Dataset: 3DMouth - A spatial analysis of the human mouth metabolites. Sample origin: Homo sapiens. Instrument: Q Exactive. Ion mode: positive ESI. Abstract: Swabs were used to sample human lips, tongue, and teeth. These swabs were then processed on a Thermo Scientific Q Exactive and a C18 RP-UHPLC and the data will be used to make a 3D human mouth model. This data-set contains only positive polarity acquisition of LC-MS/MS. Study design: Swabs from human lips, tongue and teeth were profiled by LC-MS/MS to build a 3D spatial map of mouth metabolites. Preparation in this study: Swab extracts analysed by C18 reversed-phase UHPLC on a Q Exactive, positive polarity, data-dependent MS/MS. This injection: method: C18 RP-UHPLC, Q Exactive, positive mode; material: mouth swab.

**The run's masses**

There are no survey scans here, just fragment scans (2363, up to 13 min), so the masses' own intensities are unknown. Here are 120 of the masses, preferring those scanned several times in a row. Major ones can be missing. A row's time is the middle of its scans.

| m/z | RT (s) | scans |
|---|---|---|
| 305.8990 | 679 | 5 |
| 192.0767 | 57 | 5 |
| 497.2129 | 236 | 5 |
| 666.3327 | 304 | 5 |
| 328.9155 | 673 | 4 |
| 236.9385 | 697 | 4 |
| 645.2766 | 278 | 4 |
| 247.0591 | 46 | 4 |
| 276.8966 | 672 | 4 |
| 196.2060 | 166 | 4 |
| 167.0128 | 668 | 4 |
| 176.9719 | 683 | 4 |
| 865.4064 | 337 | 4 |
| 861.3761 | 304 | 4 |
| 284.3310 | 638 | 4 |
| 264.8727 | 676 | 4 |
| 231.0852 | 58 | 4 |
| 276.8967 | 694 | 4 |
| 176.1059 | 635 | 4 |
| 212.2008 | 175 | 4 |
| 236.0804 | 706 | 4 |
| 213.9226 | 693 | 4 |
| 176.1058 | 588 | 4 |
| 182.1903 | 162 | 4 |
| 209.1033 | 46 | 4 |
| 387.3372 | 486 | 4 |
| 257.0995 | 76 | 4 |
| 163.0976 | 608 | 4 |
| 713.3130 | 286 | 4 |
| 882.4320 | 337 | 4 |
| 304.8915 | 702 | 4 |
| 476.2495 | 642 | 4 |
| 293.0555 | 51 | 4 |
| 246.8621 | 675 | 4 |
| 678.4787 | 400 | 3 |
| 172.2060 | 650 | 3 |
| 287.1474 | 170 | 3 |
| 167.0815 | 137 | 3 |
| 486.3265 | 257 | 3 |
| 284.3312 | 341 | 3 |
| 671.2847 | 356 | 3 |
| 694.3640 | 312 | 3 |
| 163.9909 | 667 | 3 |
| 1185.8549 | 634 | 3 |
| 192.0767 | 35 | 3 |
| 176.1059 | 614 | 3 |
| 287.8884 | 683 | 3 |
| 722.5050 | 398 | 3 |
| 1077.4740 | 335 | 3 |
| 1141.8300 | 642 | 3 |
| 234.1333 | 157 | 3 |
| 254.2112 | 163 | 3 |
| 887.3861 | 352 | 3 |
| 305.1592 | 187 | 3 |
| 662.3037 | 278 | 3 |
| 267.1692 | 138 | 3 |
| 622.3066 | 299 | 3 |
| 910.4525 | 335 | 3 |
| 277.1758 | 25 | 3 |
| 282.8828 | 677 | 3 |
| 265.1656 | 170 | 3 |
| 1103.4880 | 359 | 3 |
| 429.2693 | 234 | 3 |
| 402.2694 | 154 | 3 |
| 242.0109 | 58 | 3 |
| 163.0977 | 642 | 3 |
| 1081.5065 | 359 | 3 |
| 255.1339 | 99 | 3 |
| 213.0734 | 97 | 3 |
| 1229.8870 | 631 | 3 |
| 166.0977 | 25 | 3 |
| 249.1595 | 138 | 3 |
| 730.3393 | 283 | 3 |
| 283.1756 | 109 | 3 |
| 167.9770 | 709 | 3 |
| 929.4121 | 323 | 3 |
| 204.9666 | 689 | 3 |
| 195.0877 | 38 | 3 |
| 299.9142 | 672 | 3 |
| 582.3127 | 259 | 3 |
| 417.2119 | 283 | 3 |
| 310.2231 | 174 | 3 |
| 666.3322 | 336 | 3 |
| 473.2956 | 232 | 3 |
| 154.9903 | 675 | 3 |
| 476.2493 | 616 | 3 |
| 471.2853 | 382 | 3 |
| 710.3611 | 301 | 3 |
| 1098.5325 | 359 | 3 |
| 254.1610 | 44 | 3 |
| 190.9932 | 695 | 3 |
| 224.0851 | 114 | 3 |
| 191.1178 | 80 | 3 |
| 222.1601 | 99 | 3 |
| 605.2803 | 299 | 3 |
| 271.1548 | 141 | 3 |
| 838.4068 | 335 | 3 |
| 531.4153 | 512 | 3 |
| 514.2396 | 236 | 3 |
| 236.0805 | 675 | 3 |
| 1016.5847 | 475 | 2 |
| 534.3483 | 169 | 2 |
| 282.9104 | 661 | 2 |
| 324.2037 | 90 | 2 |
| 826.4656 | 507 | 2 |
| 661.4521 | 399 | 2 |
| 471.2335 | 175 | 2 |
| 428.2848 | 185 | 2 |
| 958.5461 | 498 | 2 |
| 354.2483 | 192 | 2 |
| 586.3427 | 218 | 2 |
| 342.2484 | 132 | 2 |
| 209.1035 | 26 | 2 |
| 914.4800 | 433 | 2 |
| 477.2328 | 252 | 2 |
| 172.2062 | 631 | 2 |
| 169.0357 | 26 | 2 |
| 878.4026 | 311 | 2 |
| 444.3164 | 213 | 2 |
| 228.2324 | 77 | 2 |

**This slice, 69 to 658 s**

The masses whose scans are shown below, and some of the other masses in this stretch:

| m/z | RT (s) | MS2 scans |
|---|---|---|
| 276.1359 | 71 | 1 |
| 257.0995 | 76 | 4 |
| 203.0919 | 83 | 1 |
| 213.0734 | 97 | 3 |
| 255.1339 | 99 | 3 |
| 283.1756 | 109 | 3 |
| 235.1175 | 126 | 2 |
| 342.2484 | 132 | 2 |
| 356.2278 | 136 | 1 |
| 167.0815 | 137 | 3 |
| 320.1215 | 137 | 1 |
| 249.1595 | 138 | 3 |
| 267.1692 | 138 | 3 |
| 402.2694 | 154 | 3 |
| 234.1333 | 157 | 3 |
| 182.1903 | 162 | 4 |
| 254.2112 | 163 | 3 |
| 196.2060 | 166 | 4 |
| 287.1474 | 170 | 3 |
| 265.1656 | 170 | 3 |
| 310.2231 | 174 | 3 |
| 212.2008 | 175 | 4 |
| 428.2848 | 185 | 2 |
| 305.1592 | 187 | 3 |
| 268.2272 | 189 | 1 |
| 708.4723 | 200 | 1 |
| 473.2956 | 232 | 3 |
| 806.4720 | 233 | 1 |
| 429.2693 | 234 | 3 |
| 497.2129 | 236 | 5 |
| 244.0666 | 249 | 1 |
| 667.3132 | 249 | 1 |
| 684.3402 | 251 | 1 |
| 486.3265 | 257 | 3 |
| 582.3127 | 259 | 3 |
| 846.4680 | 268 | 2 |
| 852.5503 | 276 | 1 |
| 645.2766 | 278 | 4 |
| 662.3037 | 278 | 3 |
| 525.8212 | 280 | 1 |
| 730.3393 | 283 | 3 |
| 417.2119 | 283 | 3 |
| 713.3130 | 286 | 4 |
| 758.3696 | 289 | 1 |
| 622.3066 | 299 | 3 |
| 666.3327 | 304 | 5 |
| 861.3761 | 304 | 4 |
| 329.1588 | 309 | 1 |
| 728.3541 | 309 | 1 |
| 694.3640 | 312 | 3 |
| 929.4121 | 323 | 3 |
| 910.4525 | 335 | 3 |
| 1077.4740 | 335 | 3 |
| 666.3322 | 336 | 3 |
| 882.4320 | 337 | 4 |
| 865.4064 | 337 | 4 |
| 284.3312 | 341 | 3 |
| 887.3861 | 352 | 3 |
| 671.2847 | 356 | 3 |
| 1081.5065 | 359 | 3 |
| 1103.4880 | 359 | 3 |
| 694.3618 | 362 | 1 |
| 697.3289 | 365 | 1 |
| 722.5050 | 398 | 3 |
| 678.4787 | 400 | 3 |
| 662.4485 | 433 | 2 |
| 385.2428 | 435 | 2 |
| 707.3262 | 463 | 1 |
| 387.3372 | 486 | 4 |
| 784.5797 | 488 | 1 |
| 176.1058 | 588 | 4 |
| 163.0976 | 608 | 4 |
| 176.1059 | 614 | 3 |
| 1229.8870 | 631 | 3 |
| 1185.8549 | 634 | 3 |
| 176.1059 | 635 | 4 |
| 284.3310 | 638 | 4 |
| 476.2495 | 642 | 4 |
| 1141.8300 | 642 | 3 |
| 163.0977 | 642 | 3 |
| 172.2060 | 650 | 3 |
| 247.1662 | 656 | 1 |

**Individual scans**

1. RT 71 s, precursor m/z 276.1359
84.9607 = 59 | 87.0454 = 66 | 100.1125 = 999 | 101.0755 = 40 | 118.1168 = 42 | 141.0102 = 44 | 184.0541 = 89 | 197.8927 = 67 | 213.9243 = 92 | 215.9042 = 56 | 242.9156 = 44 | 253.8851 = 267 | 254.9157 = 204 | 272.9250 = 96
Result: Fragments with one fitting formula: 100.1125 C6H14N+, 87.0454 C4H7O2+. Candidate ion formulas, none certain: C12H23NO4P+, score 0.08.

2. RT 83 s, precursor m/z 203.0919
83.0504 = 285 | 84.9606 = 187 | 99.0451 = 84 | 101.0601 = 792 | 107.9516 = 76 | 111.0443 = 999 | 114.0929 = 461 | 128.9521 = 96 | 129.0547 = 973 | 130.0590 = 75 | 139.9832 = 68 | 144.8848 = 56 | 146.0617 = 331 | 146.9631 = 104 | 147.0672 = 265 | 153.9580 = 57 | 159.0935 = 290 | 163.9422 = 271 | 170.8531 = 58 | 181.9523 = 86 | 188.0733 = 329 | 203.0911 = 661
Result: The ion is C9H15O5+.
Annotated peaks:
- 203.0911 = C9H15O5+ precursor
- 129.0547 = C6H9O3+ (C3H6O2 lost)
- 111.0443 = C6H7O2+ (C3H8O3 lost)
- 101.0601 = C5H9O2+
- 99.0451 = C5H7O2+
- 83.0504 = C5H7O+

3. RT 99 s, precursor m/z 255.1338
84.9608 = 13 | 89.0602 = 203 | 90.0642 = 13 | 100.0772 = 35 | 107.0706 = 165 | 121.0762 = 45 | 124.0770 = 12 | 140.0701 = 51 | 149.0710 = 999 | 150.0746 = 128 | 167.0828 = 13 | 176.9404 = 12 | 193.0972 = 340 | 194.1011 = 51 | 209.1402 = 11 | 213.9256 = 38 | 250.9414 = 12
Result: [M+H]+ of C12H18N2O4; a weak lead is Cc1ccc(NC(=O)OCCOCCO)cc1N or something close to it. Likely class: Benzene and substituted derivatives.
Annotated peaks:
- 193.0972 = C10H13N2O2+ (C2H6O2 lost)
- 149.0710 = C8H9N2O+
- 121.0762 = C7H9N2+
- 107.0706 = C4H11O3+
- 89.0602 = C4H9O2+
Candidates for C12H18N2O4 [M+H]+, with the chance of each:
- Cc1ccc(NC(=O)OCCOCCO)cc1N, p=39%
- Cc1ccc(N)cc1NC(=O)OCCOCCO, p=21%
- Cc1c(N)cccc1NC(=O)OCCOCCO, p=15%
- none of these, p=25%

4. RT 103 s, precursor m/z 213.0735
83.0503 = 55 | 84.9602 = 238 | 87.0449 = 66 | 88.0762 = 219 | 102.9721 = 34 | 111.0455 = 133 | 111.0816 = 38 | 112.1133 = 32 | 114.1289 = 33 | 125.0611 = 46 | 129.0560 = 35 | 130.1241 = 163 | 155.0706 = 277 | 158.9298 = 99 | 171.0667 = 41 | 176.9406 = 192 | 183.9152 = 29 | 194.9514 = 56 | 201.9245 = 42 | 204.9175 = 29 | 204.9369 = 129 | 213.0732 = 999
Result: Best ion formula, uncertain: C8H14NaO5+. This spectrum alone may not be enough to confirm it.

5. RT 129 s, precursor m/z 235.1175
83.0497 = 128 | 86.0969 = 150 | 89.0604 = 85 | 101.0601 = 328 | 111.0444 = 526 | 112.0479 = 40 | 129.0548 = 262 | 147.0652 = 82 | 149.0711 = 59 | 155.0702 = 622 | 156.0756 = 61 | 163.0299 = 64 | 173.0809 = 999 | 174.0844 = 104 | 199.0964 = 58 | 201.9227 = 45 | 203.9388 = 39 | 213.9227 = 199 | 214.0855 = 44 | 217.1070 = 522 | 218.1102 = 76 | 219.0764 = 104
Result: Precursor ion composition C9H16N4NaO2+; no structure assigned.
Annotated peaks:
- 217.1070 = C9H14N4NaO+ (H2O lost)
- 149.0711 = C8H9N2O+
- 147.0652 = C5H8N4Na+ (C4H8O2 lost)
- 111.0444 = C6H7O2+
- 101.0601 = C5H9O2+
- 86.0969 = C5H12N+
- 83.0497 = C5H7O+

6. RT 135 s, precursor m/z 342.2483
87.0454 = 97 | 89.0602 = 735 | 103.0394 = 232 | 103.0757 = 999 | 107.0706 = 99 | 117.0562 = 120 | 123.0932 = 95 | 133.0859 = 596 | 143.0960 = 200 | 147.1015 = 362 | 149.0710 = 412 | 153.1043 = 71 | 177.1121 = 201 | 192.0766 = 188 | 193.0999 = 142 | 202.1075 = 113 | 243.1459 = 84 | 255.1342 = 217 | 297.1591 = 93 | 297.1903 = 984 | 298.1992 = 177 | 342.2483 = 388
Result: Precursor loses C2H7N to 297.1903. Fragments with one fitting formula: 107.0706 C4H11O3+, 103.0394 C4H7O3+, 89.0602 C4H9O2+. Commonly read as 89.0602 (polyethylene glycol unit), though other structures fit.

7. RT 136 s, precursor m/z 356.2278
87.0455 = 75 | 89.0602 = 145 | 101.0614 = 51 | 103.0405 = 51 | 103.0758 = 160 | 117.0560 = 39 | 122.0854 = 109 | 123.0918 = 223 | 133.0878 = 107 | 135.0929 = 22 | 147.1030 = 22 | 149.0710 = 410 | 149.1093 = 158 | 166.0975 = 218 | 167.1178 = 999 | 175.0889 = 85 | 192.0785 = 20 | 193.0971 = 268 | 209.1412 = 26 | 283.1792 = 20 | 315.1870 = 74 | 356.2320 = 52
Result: Fragments with one fitting formula: 166.0975 C8H12N3O+, 123.0918 C7H11N2+, 89.0602 C4H9O2+.

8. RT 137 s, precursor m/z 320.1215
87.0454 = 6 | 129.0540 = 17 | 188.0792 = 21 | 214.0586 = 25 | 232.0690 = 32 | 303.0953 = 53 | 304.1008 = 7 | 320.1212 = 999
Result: Best ion formula, uncertain: C13H19N3NaO5+.
Annotated peaks:
- 320.1212 = C13H19N3NaO5+ precursor
- 303.0953 = C13H16N2NaO5+ (NH3 lost)
- 232.0690 = C9H11N3NaO3+ (C4H8O2 lost)
- 214.0586 = C9H9N3NaO2+
- 188.0792 = C8H11N3NaO+
- 87.0454 = C4H7O2+

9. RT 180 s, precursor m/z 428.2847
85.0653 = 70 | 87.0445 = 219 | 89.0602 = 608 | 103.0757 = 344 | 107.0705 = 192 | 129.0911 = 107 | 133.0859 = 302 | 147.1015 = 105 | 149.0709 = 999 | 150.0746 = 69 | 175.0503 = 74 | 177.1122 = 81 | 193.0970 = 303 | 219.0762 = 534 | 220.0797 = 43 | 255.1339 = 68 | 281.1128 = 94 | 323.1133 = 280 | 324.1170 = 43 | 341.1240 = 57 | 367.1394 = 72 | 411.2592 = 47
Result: Best ion formula, uncertain: C19H42NO9+. A better scan would help confirm this. Much of the strong signal is not assigned to this ion.

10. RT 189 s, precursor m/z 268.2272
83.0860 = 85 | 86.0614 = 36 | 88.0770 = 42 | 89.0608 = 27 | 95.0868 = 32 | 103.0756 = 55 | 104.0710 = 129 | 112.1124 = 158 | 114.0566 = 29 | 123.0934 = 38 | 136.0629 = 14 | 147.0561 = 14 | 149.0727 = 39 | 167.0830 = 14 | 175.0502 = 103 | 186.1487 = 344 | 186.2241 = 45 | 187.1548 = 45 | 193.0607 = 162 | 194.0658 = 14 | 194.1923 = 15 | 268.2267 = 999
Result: The ion is C16H30NO2+.
Annotated peaks:
- 268.2267 = C16H30NO2+ precursor
- 194.1923 = C13H24N+ (C3H6O2 lost)
- 186.1487 = C10H20NO2+ (C6H10 lost)
- 112.1124 = C7H14N+
- 104.0710 = C4H10NO2+
- 103.0756 = C5H11O2+
- 95.0868 = C7H11+
- 88.0770 = C4H10NO+
- 83.0860 = C6H11+

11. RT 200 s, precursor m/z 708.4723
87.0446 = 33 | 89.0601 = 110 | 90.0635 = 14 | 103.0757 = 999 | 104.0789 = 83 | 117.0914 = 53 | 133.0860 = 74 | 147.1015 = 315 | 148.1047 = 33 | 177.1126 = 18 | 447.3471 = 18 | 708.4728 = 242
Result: The ion is C32H70NO15+.
Annotated peaks:
- 708.4728 = C32H70NO15+ precursor
- 147.1015 = C7H15O3+
- 117.0914 = C6H13O2+
- 103.0757 = C5H11O2+
- 89.0601 = C4H9O2+

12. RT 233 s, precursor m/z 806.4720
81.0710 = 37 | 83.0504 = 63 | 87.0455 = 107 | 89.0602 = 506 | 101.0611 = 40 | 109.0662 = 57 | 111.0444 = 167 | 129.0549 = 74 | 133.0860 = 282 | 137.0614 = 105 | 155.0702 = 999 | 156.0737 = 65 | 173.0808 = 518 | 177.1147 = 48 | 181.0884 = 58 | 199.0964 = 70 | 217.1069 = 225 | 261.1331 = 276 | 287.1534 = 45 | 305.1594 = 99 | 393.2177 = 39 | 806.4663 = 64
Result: Best ion formula, uncertain: C36H72NO18+.
Annotated peaks:
- 305.1594 = C14H25O7+
- 261.1331 = C12H21O6+
- 217.1069 = C10H17O5+
- 199.0964 = C10H15O4+
- 129.0549 = C6H9O3+
- 111.0444 = C6H7O2+
- 109.0662 = C7H9O+
- 101.0611 = C5H9O2+
- 89.0602 = C4H9O2+
- 83.0504 = C5H7O+
Candidates for C36H68O18 [M+NH4]+, with the chance of each:
- CC(C)(C)OC(=O)COCCOCCOCCOCCOCCOCCOCCOCCOCCOCCOCCOCCOC(=O)CCCCC(=O)O, p=23%
- none of these, p=77%

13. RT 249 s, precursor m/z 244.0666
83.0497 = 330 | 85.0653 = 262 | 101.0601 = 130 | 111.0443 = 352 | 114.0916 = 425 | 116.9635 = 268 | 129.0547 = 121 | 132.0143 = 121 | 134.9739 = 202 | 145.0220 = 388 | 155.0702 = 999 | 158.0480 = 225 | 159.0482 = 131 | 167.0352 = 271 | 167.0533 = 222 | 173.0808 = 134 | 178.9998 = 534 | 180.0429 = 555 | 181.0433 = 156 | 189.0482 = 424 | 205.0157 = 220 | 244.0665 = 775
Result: Unassigned.

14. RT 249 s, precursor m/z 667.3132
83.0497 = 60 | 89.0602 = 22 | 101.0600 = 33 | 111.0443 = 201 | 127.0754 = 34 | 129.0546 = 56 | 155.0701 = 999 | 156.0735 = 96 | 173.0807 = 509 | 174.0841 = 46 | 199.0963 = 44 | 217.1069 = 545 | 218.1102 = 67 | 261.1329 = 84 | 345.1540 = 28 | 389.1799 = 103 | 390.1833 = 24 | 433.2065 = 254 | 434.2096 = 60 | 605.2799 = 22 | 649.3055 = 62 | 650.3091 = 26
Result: Ion C31H40FN10O6+; neutral C31H39FN10O6, RDBE 17; structure open.
Annotated peaks:
- 649.3055 = C31H38FN10O5+ (H2O lost)
- 129.0546 = C6H9O3+
- 111.0443 = C6H7O2+
- 83.0497 = C5H7O+

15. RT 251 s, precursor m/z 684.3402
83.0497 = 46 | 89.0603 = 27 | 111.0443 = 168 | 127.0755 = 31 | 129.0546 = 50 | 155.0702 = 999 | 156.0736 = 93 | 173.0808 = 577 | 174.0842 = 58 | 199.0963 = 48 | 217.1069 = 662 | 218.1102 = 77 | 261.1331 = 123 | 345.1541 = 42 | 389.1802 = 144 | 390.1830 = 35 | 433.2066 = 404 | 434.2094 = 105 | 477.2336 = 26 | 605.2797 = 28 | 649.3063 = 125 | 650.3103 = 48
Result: Candidate ion formulas, none certain: C37H50NO11+, score 0.40.

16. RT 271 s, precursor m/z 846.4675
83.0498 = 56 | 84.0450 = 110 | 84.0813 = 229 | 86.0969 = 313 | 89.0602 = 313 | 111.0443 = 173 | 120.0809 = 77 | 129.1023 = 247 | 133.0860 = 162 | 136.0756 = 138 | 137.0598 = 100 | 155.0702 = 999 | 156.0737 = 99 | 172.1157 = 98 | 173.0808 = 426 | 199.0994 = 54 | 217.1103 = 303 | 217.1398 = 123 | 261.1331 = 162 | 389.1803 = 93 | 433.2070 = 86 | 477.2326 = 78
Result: Best ion formula, uncertain: C38H72NO19+.
Annotated peaks:
- 477.2326 = C22H37O11+
- 433.2070 = C20H33O10+
- 389.1803 = C18H29O9+
- 261.1331 = C12H21O6+
- 217.1103 = C13H15NO2+•
- 137.0598 = C8H9O2+
- 136.0756 = C8H10NO+
- 120.0809 = C8H10N+
- 111.0443 = C6H7O2+
- 89.0602 = C4H9O2+
- 86.0969 = C5H12N+
- 84.0813 = C5H10N+
- 84.0450 = C4H6NO+
- 83.0498 = C5H7O+

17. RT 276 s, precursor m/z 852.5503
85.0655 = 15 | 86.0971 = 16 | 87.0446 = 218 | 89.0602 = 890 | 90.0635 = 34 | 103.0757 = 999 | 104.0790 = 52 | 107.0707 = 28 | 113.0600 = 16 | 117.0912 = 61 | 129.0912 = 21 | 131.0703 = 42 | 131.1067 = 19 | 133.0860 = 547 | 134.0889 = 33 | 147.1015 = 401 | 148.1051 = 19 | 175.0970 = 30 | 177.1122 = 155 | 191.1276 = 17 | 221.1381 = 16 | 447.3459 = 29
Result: Fragments with one fitting formula: 89.0602 C4H9O2+, 87.0446 C4H7O2+. Commonly read as 89.0602 (polyethylene glycol unit), though other structures fit.

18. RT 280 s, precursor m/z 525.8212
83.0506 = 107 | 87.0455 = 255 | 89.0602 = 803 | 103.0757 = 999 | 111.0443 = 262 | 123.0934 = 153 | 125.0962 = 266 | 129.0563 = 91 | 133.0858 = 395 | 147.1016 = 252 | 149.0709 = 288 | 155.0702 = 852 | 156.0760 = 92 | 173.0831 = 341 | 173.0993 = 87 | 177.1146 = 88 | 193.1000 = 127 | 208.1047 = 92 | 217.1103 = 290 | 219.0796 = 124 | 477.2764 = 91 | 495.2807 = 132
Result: Fragments with one fitting formula: 89.0602 C4H9O2+. Commonly read as 89.0602 (polyethylene glycol unit), though other structures fit.

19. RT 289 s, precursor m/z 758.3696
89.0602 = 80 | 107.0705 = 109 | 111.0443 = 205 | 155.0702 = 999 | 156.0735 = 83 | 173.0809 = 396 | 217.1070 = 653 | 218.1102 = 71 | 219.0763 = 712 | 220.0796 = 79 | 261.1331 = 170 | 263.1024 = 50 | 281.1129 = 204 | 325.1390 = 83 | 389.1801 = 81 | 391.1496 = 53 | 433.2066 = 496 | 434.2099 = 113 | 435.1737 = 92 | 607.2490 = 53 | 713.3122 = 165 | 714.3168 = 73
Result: Formula only (level 4): C40H48FN7O7, [M+H]+.
Annotated peaks:
- 713.3122 = C38H42FN6O7+ (C2H7N lost)
- 111.0443 = C6H7O2+
- 107.0705 = C4H11O3+

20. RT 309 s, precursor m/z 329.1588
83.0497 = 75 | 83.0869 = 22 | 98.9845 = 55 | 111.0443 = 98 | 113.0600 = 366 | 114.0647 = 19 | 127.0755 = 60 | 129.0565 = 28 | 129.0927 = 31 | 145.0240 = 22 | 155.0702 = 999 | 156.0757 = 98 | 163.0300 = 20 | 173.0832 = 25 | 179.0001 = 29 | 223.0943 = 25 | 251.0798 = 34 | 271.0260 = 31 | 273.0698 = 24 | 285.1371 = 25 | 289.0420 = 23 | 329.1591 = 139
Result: Fragments with one fitting formula: 83.0497 C5H7O+. Candidate ion formulas, none certain: C14H26NaO7+, score 0.12.

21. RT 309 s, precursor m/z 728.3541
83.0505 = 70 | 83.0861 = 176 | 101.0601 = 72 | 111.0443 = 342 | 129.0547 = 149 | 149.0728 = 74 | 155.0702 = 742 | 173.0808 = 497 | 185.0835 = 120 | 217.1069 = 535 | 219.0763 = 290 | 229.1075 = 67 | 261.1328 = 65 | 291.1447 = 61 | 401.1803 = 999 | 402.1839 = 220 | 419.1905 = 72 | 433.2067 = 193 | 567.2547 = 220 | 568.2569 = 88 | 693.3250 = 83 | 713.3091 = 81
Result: Fragments with one fitting formula: 83.0861 C6H11+.

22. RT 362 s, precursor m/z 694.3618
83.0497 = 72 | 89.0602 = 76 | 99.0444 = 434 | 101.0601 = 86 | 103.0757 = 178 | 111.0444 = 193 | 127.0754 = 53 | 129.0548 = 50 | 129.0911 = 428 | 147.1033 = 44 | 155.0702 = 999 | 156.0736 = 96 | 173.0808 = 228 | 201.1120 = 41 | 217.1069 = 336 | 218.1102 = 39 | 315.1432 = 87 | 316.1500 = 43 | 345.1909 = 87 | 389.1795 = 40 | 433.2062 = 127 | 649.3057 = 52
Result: Fragments with one fitting formula: 89.0602 C4H9O2+, 83.0497 C5H7O+.

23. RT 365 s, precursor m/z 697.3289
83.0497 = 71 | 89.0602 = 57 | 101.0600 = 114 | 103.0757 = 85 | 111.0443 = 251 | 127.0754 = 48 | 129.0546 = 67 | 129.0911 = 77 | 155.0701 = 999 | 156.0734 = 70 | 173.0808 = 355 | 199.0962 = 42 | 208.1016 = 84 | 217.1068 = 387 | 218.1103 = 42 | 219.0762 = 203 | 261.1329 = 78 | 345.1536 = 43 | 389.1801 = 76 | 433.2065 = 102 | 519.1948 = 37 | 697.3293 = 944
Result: Fragments with one fitting formula: 89.0602 C4H9O2+, 83.0497 C5H7O+.

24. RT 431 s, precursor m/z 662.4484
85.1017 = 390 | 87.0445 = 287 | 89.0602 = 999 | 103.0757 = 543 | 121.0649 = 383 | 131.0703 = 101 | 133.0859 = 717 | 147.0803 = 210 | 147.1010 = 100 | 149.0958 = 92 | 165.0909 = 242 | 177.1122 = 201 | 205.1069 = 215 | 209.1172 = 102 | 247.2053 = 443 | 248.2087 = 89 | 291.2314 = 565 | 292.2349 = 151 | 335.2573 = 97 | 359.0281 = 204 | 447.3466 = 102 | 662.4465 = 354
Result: The ion is C34H64NO11+.
Annotated peaks:
- 662.4465 = C34H64NO11+ precursor
- 291.2314 = C19H31O2+
- 247.2053 = C17H27O+
- 209.1172 = C12H17O3+
- 205.1069 = C9H17O5+
- 177.1122 = C8H17O4+
- 165.0909 = C10H13O2+
- 149.0958 = C10H13O+
- 147.0803 = C10H11O+
- 131.0703 = C6H11O3+
- 121.0649 = C8H9O+
- 103.0757 = C5H11O2+
- 89.0602 = C4H9O2+
- 87.0445 = C4H7O2+
- 85.1017 = C6H13+

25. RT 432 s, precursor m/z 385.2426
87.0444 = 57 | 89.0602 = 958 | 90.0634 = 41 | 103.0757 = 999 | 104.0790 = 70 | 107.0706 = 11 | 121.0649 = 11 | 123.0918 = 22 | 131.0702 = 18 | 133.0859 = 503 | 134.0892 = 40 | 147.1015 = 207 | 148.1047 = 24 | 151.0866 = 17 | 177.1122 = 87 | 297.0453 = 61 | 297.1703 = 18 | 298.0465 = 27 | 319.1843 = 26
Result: [M+H]+ of C17H36O9; a weak lead is COCCOCCOCCOCCOCCOCCOCCOCCO or something close to it. Likely class: Organooxygen compounds.
Annotated peaks:
- 177.1122 = C8H17O4+
- 147.1015 = C7H15O3+
- 103.0757 = C5H11O2+
- 89.0602 = C4H9O2+
- 87.0444 = C4H7O2+
Candidates for C17H36O9 [M+H]+, with the chance of each:
- COCCOCCOCCOCCOCCOCCOCCOCCO, p=39%
- none of these, p=61%

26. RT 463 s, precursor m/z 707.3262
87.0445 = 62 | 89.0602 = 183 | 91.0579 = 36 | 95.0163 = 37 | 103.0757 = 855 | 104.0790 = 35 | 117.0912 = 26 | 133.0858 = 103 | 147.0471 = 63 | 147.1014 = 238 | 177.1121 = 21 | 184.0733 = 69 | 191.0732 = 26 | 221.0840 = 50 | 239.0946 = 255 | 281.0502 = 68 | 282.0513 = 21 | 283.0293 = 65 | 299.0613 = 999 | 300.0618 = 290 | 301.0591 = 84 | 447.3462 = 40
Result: Fragments with one fitting formula: 89.0602 C4H9O2+, 87.0445 C4H7O2+. Commonly read as 89.0602 (polyethylene glycol unit), though other structures fit.

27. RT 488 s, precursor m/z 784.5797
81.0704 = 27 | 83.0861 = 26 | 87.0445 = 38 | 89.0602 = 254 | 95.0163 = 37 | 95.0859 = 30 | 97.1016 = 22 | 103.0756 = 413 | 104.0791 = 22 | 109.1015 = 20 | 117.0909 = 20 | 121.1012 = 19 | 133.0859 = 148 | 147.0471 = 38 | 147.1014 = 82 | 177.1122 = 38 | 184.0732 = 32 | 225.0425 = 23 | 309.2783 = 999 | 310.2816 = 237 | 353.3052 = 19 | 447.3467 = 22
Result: Likely formula C40H78O13 ([M+NH4]+, ion C40H82NO13+).
Annotated peaks:
- 309.2783 = C20H37O2+
- 147.1014 = C7H15O3+
- 103.0756 = C5H11O2+
- 89.0602 = C4H9O2+
Candidates for C40H78O13 [M+NH4]+, with the chance of each:
- CCCCCCCCC=CCCCCCCCC(=O)OCCOCCOCCOCCOCCOCCOCCOCCOCCOCCOCCO (in silico), p=20%
- none of these, p=80%

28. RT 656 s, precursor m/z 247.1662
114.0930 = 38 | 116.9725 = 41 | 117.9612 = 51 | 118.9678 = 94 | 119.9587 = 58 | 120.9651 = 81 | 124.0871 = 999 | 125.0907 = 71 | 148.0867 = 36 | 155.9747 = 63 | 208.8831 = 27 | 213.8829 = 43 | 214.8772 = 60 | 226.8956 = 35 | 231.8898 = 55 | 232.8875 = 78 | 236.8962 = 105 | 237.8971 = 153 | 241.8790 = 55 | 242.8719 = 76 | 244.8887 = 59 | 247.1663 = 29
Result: The ion is C12H19N6+.
Annotated peaks:
- 247.1663 = C12H19N6+ precursor
- 124.0871 = C6H10N3+

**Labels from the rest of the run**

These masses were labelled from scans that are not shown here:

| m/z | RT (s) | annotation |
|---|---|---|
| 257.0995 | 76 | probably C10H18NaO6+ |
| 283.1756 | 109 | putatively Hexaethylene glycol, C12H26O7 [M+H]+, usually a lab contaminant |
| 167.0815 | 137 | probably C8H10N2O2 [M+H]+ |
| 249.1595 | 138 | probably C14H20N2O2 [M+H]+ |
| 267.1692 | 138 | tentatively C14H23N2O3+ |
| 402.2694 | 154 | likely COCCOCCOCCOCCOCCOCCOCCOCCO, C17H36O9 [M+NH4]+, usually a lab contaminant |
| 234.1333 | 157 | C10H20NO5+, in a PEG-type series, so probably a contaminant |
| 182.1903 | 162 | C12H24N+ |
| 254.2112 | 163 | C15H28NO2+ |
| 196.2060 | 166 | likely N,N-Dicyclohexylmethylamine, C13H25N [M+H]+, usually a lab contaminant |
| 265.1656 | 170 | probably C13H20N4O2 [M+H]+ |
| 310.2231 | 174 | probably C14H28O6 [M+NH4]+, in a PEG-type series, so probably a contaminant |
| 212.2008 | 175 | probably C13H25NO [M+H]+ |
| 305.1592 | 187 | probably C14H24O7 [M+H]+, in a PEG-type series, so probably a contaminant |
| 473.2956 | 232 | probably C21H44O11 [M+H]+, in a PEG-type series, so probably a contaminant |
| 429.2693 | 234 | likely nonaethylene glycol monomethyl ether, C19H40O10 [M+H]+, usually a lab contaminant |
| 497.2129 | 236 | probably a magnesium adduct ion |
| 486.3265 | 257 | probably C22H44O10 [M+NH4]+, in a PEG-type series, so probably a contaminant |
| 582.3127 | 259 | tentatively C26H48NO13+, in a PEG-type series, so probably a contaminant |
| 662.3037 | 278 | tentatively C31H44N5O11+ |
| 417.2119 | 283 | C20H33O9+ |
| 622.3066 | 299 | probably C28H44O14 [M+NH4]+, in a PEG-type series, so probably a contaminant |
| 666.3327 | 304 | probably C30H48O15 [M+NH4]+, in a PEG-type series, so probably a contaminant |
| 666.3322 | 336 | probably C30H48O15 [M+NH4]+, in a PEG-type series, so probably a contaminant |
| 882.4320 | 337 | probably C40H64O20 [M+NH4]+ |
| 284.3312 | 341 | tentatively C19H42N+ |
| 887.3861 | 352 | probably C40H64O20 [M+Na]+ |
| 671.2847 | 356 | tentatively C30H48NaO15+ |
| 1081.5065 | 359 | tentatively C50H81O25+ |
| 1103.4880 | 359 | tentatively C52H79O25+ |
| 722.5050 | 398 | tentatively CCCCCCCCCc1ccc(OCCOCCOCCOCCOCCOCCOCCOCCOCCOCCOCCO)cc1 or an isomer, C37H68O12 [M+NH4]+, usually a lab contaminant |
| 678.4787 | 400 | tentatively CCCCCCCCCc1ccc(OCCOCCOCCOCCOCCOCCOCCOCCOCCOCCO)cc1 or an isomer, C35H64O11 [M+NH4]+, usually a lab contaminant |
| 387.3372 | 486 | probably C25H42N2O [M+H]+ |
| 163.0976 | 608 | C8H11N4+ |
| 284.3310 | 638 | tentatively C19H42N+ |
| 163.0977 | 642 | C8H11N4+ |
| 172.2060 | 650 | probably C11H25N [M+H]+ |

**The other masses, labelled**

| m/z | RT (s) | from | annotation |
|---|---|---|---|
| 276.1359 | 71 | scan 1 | unknown |
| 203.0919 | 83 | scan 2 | C9H15O5+ |
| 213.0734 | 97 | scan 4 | tentatively C8H14NaO5+ |
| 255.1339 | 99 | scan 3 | tentatively Cc1ccc(NC(=O)OCCOCCO)cc1N or an isomer, C12H18N2O4 [M+H]+ |
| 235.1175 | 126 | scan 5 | C9H16N4NaO2+ |
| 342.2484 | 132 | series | probably a PEG-type polymer or detergent, in a series 44.026 Da apart in neutral mass |
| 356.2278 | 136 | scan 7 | unknown |
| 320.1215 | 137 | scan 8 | tentatively C13H19N3NaO5+ |
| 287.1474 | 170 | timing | probably [M+Na]+ of the molecule that gives 265.1656 (C13H20N4O2) |
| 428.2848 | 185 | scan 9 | tentatively C19H42NO9+ (the spectrum may be mixed), in a PEG-type series, so probably a contaminant |
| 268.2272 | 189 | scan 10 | C16H30NO2+ |
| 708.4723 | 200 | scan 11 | C32H70NO15+, in a PEG-type series, so probably a contaminant |
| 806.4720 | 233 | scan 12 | tentatively C36H72NO18+, in a PEG-type series, so probably a contaminant |
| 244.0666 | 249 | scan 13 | unknown |
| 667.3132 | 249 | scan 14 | C31H40FN10O6+ |
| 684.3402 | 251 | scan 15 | unknown |
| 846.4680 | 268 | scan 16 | tentatively C38H72NO19+, in a PEG-type series, so probably a contaminant |
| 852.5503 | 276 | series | probably a PEG-type polymer or detergent, in a series 44.026 Da apart in neutral mass |
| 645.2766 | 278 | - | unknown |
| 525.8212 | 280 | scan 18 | unknown |
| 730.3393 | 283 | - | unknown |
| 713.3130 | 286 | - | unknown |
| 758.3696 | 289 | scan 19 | probably C40H48FN7O7 [M+H]+ |
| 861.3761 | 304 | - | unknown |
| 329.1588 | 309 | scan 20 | unknown |
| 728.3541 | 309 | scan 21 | unknown |
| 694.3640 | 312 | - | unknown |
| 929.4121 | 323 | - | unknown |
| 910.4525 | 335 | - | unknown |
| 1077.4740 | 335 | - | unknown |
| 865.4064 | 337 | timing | probably [M+H]+ of the molecule that gives 882.4320 (C40H64O20) |
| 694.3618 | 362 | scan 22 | unknown |
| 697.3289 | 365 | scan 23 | unknown |
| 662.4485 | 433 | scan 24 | C34H64NO11+, in a PEG-type series, so probably a contaminant |
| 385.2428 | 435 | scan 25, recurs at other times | tentatively COCCOCCOCCOCCOCCOCCOCCOCCO or an isomer, C17H36O9 [M+H]+, usually a lab contaminant (perhaps background, or a peak's tail) |
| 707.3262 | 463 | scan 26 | unknown |
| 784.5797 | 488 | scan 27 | probably C40H78O13 [M+NH4]+ |
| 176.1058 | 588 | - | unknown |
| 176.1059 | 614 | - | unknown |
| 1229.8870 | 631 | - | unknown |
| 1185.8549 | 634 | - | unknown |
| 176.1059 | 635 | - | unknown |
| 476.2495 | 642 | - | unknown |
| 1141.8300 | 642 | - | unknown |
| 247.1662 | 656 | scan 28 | C12H19N6+ |

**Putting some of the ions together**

- At 170 s, 2 masses probably come from one molecule, C13H20N4O2: 265.1656 [M+H]+ and 287.1474 [M+Na]+.
- At 337 s, 2 masses probably come from one molecule, C40H64O20: 882.4320 [M+NH4]+ and 865.4064 [M+H]+.